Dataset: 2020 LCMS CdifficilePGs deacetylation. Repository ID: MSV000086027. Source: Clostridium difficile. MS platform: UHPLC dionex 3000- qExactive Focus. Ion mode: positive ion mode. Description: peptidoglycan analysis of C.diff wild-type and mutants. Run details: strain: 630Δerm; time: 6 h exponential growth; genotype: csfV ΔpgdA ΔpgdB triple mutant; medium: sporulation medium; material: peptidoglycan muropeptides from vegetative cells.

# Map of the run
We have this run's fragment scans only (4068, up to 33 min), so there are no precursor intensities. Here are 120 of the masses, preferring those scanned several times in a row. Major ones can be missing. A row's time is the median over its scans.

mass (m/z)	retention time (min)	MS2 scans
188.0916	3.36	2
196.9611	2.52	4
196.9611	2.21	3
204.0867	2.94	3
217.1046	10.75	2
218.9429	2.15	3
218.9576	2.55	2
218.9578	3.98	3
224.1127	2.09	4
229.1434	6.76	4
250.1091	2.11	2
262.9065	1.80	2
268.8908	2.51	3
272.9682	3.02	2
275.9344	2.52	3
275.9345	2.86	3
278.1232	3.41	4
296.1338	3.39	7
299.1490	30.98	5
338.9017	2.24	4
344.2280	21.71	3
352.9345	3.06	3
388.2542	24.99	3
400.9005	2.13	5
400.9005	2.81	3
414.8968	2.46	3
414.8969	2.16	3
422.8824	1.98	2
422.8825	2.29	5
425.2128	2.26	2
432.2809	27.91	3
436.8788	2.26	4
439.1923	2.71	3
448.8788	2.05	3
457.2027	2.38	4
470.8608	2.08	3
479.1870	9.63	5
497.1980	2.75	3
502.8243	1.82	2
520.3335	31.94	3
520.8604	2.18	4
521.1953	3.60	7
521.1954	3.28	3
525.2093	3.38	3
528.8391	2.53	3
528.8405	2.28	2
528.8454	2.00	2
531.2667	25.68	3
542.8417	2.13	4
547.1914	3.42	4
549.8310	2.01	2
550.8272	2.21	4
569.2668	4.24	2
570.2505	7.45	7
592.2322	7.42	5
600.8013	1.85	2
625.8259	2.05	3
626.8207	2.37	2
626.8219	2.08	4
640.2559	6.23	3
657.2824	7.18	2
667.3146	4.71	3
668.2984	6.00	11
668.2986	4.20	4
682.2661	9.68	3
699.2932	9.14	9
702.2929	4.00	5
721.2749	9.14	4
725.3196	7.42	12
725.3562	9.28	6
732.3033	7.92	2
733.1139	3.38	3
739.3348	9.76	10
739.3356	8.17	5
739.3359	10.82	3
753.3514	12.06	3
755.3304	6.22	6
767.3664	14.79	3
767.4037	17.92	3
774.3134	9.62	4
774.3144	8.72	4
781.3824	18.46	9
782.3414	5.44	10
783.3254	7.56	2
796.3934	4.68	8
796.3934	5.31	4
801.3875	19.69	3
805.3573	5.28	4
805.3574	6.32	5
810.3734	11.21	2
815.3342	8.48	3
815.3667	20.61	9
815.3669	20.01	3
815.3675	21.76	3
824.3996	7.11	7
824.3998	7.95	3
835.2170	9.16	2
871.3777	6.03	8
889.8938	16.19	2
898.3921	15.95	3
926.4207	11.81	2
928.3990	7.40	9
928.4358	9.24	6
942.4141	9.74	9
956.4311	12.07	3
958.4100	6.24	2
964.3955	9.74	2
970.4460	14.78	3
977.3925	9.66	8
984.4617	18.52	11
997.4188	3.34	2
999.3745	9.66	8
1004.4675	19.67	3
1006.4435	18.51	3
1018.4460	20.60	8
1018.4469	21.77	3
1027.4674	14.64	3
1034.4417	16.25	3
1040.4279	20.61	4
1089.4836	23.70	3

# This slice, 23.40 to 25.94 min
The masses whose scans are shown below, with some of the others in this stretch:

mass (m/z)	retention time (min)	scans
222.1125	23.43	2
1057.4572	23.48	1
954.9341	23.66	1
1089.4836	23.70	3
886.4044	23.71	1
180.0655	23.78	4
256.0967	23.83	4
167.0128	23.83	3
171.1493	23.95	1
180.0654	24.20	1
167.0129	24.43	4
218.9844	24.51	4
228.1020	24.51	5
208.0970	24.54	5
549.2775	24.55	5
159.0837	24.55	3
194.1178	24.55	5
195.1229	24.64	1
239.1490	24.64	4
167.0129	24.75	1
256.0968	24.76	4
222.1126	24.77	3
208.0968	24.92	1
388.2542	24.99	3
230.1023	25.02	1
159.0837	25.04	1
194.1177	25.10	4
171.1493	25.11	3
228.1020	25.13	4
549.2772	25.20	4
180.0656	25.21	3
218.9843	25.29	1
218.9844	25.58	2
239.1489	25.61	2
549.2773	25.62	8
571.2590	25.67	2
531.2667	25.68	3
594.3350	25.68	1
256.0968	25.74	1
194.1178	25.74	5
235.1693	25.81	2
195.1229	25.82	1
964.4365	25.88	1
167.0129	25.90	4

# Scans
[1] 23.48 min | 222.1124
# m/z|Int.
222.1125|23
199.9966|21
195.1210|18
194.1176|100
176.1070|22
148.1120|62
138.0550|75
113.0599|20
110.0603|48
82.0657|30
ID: C12H16NO3+; most likely C12H15NO3 as [M+H]+. No structure assigned.
Peak formulas, by exact mass:
222.1125 = C12H16NO3+ precursor
194.1176 = C11H16NO2+ (loss of CO)
176.1070 = C11H14NO+ (loss of CH2O2)
148.1120 = C10H14N+ (loss of C2H2O3)
138.0550 = C7H8NO2+ (loss of C5H8O)
113.0599 = C6H9O2+ (loss of C6H7NO)
110.0603 = C6H8NO+ (loss of C6H8O2)
82.0657 = C5H8N+ (loss of C7H8O3)

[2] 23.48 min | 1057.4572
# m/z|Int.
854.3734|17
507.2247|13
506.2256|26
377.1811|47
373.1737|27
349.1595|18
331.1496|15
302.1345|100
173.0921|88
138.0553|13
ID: Mass differences fit C8H13NO5 to 854.3734. By mass alone: 173.0921 C7H13N2O3+, 138.0553 C7H8NO2+.

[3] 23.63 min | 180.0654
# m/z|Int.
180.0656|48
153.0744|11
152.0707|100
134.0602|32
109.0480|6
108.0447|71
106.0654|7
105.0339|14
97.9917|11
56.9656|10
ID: C9H10NO3+; most likely C9H9NO3 as [M+H]+. No structure assigned.
Peak formulas, by exact mass:
180.0656 = C9H10NO3+ precursor
152.0707 = C8H10NO2+ (loss of CO)
134.0602 = C8H8NO+ (loss of CH2O2)
108.0447 = C6H6NO+ (loss of C3H4O2)
106.0654 = C7H8N+ (loss of C2H2O3)
105.0339 = C7H5O+ (loss of C2H5NO2)

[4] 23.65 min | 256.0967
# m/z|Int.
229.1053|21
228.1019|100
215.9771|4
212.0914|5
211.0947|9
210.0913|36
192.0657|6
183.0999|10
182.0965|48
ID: Tentative composition C15H14NO3+.
Peak formulas, by exact mass:
228.1019 = C14H14NO2+ (loss of CO)
210.0913 = C14H12NO+ (loss of CH2O2)
192.0657 = C10H10NO3+ (loss of C5H4)
182.0965 = C13H12N+ (loss of C2H2O3)

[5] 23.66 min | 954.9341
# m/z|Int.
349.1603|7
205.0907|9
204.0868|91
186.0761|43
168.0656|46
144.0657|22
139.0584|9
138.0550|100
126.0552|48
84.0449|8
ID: By mass alone: 168.0656 C8H10NO3+, 144.0657 C6H10NO3+, 138.0550 C7H8NO2+, 126.0552 C6H8NO2+, 84.0449 C4H6NO+.

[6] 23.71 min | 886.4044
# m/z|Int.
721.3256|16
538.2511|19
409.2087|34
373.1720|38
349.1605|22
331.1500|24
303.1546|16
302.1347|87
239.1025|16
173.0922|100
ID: By mass alone: 173.0922 C7H13N2O3+.

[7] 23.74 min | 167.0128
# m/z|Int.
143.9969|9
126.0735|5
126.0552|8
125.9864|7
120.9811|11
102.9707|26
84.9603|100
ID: Likely calcium adduct ion: CaC5H7N2O2+.

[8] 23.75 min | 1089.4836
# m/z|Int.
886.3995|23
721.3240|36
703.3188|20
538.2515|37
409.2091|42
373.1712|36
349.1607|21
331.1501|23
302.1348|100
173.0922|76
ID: Mass differences fit C8H13NO5 to 886.3995. By mass alone: 173.0922 C7H13N2O3+.

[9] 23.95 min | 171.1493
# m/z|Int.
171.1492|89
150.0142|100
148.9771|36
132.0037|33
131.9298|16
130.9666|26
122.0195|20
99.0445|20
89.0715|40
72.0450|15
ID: By mass alone: 89.0715 C3H9N2O+, 72.0450 C3H6NO+.

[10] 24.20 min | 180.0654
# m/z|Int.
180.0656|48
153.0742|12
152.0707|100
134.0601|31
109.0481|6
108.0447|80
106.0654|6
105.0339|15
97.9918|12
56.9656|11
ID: C9H10NO3+; most likely C9H9NO3 as [M+H]+. No structure assigned.
Peak formulas, by exact mass:
180.0656 = C9H10NO3+ precursor
152.0707 = C8H10NO2+ (loss of CO)
134.0601 = C8H8NO+ (loss of CH2O2)
108.0447 = C6H6NO+ (loss of C3H4O2)
106.0654 = C7H8N+ (loss of C2H2O3)
105.0339 = C7H5O+ (loss of C2H5NO2)

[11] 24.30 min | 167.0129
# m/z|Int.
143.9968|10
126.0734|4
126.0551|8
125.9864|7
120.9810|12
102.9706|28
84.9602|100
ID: Likely calcium adduct ion: CaC5H7N2O2+.

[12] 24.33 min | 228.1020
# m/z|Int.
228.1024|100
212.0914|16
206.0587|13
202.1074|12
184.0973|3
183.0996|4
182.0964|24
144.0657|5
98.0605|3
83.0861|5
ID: C14H14NO2+; most likely C14H13NO2 as [M+H]+. No structure assigned.

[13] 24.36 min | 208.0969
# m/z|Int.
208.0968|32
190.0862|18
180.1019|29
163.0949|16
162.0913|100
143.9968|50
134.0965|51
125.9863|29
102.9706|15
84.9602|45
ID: C11H14NO3+; most likely C11H13NO3 as [M+H]+. No structure assigned.
Peak formulas, by exact mass:
208.0968 = C11H14NO3+ precursor
190.0862 = C11H12NO2+ (loss of H2O)
180.1019 = C10H14NO2+ (loss of CO)
162.0913 = C10H12NO+ (loss of CH2O2)
134.0965 = C9H12N+ (loss of C2H2O3)

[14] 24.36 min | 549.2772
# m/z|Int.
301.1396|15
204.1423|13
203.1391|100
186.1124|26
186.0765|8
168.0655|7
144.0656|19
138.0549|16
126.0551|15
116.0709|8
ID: By mass alone: 168.0655 C8H10NO3+, 144.0656 C6H10NO3+, 138.0549 C7H8NO2+, 126.0551 C6H8NO2+, 116.0709 C5H10NO2+.

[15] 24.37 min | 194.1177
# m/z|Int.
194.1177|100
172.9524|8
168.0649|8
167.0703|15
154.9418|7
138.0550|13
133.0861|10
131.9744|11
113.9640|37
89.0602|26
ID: Tentative composition C11H16NO2+.

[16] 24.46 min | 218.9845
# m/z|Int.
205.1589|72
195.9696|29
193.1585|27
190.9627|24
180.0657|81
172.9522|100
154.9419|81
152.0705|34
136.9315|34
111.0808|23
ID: No annotation.

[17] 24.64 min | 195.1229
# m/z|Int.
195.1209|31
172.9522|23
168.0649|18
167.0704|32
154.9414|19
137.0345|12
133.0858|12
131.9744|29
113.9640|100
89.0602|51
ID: By mass alone: 133.0858 C6H13O3+, 89.0602 C4H9O2+. Commonly read as 89.0602 (polyethylene glycol unit), though other structures fit.

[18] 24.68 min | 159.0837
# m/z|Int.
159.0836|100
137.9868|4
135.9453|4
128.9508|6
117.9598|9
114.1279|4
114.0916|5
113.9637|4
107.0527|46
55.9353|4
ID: Unknown.

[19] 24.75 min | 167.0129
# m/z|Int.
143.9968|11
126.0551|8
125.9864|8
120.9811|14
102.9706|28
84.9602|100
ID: Likely calcium adduct ion: CaC5H7N2O2+.

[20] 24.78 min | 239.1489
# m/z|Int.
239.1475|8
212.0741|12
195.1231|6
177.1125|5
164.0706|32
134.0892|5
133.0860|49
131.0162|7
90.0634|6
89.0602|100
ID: By mass alone: 133.0860 C6H13O3+, 89.0602 C4H9O2+. Commonly read as 133.0860 (polyethylene glycol unit), 89.0602 (polyethylene glycol unit), though other structures fit.

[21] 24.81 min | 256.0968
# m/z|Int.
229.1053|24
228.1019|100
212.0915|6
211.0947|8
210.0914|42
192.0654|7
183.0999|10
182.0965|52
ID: Tentative composition C15H14NO3+.
Peak formulas, by exact mass:
228.1019 = C14H14NO2+ (loss of CO)
210.0914 = C14H12NO+ (loss of CH2O2)
192.0654 = C10H10NO3+ (loss of C5H4)
182.0965 = C13H12N+ (loss of C2H2O3)

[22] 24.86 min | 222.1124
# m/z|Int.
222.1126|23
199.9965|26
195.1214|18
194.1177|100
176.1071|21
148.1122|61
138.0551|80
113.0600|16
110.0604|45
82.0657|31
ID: C12H16NO3+; most likely C12H15NO3 as [M+H]+. No structure assigned.
Peak formulas, by exact mass:
222.1126 = C12H16NO3+ precursor
194.1177 = C11H16NO2+ (loss of CO)
176.1071 = C11H14NO+ (loss of CH2O2)
148.1122 = C10H14N+ (loss of C2H2O3)
138.0551 = C7H8NO2+ (loss of C5H8O)
113.0600 = C6H9O2+ (loss of C6H7NO)
110.0604 = C6H8NO+ (loss of C6H8O2)
82.0657 = C5H8N+ (loss of C7H8O3)

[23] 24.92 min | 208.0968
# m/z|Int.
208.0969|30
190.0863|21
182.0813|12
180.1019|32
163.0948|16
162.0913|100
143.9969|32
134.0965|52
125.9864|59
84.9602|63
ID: C11H14NO3+; most likely C11H13NO3 as [M+H]+. No structure assigned.
Peak formulas, by exact mass:
208.0969 = C11H14NO3+ precursor
190.0863 = C11H12NO2+ (loss of H2O)
182.0813 = C9H12NO3+ (loss of C2H2)
180.1019 = C10H14NO2+ (loss of CO)
162.0913 = C10H12NO+ (loss of CH2O2)
134.0965 = C9H12N+ (loss of C2H2O3)

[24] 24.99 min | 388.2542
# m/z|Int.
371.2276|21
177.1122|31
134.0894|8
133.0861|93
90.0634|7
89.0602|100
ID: By mass alone: 133.0861 C6H13O3+, 89.0602 C4H9O2+. Commonly read as 133.0861 (polyethylene glycol unit), 89.0602 (polyethylene glycol unit), though other structures fit. Tentative formulas, best first: C20H38NO4S+, score 0.79.

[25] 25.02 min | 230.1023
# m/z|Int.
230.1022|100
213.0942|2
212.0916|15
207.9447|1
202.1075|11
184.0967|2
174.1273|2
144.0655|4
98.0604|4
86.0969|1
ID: Tentative composition C10H16NO5+.
Peak formulas, by exact mass:
230.1022 = C10H16NO5+ precursor
212.0916 = C10H14NO4+ (loss of H2O)
202.1075 = C9H16NO4+ (loss of CO)
184.0967 = C9H14NO3+ (loss of CH2O2)
144.0655 = C6H10NO3+ (loss of C4H6O2)
98.0604 = C5H8NO+ (loss of C5H8O4)
86.0969 = C5H12N+ (loss of C5H4O5)

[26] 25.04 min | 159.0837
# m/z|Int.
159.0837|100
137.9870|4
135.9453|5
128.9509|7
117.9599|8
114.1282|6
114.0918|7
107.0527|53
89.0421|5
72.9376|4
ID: Unassigned.

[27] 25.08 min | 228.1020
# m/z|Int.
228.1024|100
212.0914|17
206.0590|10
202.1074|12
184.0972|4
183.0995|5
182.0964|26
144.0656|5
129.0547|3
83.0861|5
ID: C14H14NO2+; most likely C14H13NO2 as [M+H]+. No structure assigned.

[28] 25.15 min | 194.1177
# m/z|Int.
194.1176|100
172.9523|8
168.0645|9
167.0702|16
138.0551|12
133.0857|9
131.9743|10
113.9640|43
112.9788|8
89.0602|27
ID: Tentative composition C11H16NO2+.

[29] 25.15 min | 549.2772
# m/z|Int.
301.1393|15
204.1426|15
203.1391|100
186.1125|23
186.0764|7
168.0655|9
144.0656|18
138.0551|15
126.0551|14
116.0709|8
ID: By mass alone: 168.0655 C8H10NO3+, 144.0656 C6H10NO3+, 138.0551 C7H8NO2+, 126.0551 C6H8NO2+, 116.0709 C5H10NO2+.

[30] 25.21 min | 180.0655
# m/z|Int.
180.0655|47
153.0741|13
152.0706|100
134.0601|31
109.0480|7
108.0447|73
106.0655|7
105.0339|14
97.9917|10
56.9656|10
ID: C9H10NO3+; most likely C9H9NO3 as [M+H]+. No structure assigned.
Peak formulas, by exact mass:
180.0655 = C9H10NO3+ precursor
152.0706 = C8H10NO2+ (loss of CO)
134.0601 = C8H8NO+ (loss of CH2O2)
108.0447 = C6H6NO+ (loss of C3H4O2)
106.0655 = C7H8N+ (loss of C2H2O3)
105.0339 = C7H5O+ (loss of C2H5NO2)

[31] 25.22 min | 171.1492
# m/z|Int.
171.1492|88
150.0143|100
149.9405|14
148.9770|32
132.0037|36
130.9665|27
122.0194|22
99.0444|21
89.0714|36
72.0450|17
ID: By mass alone: 89.0714 C3H9N2O+, 72.0450 C3H6NO+.

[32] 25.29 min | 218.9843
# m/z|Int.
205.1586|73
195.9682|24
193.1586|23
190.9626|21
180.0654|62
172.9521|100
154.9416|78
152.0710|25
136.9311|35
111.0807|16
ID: No confident match or formula.

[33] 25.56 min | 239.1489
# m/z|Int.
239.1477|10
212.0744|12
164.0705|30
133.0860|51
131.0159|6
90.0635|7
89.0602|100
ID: By mass alone: 133.0860 C6H13O3+, 89.0602 C4H9O2+. Commonly read as 133.0860 (polyethylene glycol unit), 89.0602 (polyethylene glycol unit), though other structures fit.

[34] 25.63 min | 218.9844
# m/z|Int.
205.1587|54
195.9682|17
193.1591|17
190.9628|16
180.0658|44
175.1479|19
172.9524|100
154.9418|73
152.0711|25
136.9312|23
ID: Unknown.

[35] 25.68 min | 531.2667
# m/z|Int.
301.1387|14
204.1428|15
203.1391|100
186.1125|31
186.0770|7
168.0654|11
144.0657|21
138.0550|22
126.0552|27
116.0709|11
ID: By mass alone: 168.0654 C8H10NO3+, 144.0657 C6H10NO3+, 138.0550 C7H8NO2+, 126.0552 C6H8NO2+, 116.0709 C5H10NO2+.

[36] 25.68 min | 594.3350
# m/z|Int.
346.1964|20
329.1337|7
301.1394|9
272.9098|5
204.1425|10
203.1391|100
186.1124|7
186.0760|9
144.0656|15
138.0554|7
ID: By mass alone: 144.0656 C6H10NO3+, 138.0554 C7H8NO2+.

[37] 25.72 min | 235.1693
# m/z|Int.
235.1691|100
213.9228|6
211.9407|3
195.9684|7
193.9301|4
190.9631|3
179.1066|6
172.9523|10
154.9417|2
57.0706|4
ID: By mass alone: 57.0706 C4H9+.

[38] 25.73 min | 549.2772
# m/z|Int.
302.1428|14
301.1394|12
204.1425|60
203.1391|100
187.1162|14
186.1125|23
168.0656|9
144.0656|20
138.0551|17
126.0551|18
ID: By mass alone: 168.0656 C8H10NO3+, 144.0656 C6H10NO3+, 138.0551 C7H8NO2+, 126.0551 C6H8NO2+.

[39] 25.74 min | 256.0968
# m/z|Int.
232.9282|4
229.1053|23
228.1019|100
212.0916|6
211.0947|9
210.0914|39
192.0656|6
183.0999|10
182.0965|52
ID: Tentative composition C15H14NO3+.
Peak formulas, by exact mass:
228.1019 = C14H14NO2+ (loss of CO)
210.0914 = C14H12NO+ (loss of CH2O2)
192.0656 = C10H10NO3+ (loss of C5H4)
182.0965 = C13H12N+ (loss of C2H2O3)

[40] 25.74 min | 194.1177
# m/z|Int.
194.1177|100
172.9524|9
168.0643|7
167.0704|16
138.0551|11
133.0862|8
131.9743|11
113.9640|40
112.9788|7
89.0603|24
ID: Tentative composition C11H16NO2+.

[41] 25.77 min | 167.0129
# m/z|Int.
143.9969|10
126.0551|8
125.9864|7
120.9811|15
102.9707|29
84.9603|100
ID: Likely calcium adduct ion: CaC5H7N2O2+.

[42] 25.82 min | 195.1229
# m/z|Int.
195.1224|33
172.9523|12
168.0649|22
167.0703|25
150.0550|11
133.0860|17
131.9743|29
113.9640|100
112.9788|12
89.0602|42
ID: By mass alone: 133.0860 C6H13O3+, 89.0602 C4H9O2+. Commonly read as 133.0860 (polyethylene glycol unit), 89.0602 (polyethylene glycol unit), though other structures fit.

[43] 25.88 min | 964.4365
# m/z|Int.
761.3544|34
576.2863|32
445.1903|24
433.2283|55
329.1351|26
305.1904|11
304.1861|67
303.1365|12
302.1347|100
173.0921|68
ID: By mass alone: 173.0921 C7H13N2O3+.

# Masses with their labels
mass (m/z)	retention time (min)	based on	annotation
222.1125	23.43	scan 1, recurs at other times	probably C12H15NO3 [M+H]+ (perhaps background, or a peak's tail)
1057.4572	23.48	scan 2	no label
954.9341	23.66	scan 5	no label
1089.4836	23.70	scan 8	no label
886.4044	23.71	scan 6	no label
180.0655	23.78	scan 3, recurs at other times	probably C9H9NO3 [M+H]+ (perhaps background, or a peak's tail)
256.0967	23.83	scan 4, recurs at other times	tentatively C15H14NO3+ (perhaps background, or a peak's tail)
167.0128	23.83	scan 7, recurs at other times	probably a calcium adduct ion (perhaps background, or a peak's tail)
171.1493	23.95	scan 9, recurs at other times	no label (perhaps background, or a peak's tail)
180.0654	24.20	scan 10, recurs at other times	probably C9H9NO3 [M+H]+ (perhaps background, or a peak's tail)
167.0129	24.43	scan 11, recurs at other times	probably a calcium adduct ion (perhaps background, or a peak's tail)
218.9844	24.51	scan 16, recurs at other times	no label (perhaps background, or a peak's tail)
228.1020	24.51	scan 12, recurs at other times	probably C14H13NO2 [M+H]+ (perhaps background, or a peak's tail)
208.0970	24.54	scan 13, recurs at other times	probably C11H13NO3 [M+H]+ (perhaps background, or a peak's tail)
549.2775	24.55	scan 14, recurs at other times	no label (perhaps background, or a peak's tail)
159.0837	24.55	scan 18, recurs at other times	no label (perhaps background, or a peak's tail)
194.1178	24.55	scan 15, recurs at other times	tentatively C11H16NO2+ (perhaps background, or a peak's tail)
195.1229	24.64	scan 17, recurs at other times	no label (perhaps background, or a peak's tail)
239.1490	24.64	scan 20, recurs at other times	no label (perhaps background, or a peak's tail)
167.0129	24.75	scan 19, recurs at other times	probably a calcium adduct ion (perhaps background, or a peak's tail)
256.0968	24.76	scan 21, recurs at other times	tentatively C15H14NO3+ (perhaps background, or a peak's tail)
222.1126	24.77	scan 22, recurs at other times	probably C12H15NO3 [M+H]+ (perhaps background, or a peak's tail)
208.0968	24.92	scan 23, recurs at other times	probably C11H13NO3 [M+H]+ (perhaps background, or a peak's tail)
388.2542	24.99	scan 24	no label
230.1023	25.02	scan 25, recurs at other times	tentatively C10H16NO5+ (perhaps background, or a peak's tail)
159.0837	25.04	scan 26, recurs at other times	no label (perhaps background, or a peak's tail)
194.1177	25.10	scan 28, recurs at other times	tentatively C11H16NO2+ (perhaps background, or a peak's tail)
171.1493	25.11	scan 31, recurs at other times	no label (perhaps background, or a peak's tail)
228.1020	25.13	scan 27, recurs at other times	probably C14H13NO2 [M+H]+ (perhaps background, or a peak's tail)
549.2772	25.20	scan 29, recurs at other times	no label (perhaps background, or a peak's tail)
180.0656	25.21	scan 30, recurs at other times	probably C9H9NO3 [M+H]+ (perhaps background, or a peak's tail)
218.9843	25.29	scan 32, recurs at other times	no label (perhaps background, or a peak's tail)
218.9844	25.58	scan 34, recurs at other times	no label (perhaps background, or a peak's tail)
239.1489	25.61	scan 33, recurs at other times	no label (perhaps background, or a peak's tail)
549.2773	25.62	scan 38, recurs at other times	no label (perhaps background, or a peak's tail)
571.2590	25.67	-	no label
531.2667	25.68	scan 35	no label
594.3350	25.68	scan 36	no label
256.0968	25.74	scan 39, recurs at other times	tentatively C15H14NO3+ (perhaps background, or a peak's tail)
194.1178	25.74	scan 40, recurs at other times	tentatively C11H16NO2+ (perhaps background, or a peak's tail)
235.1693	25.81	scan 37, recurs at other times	no label (perhaps background, or a peak's tail)
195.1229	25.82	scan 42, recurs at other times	no label (perhaps background, or a peak's tail)
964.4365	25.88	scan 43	no label
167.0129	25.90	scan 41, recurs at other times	probably a calcium adduct ion (perhaps background, or a peak's tail)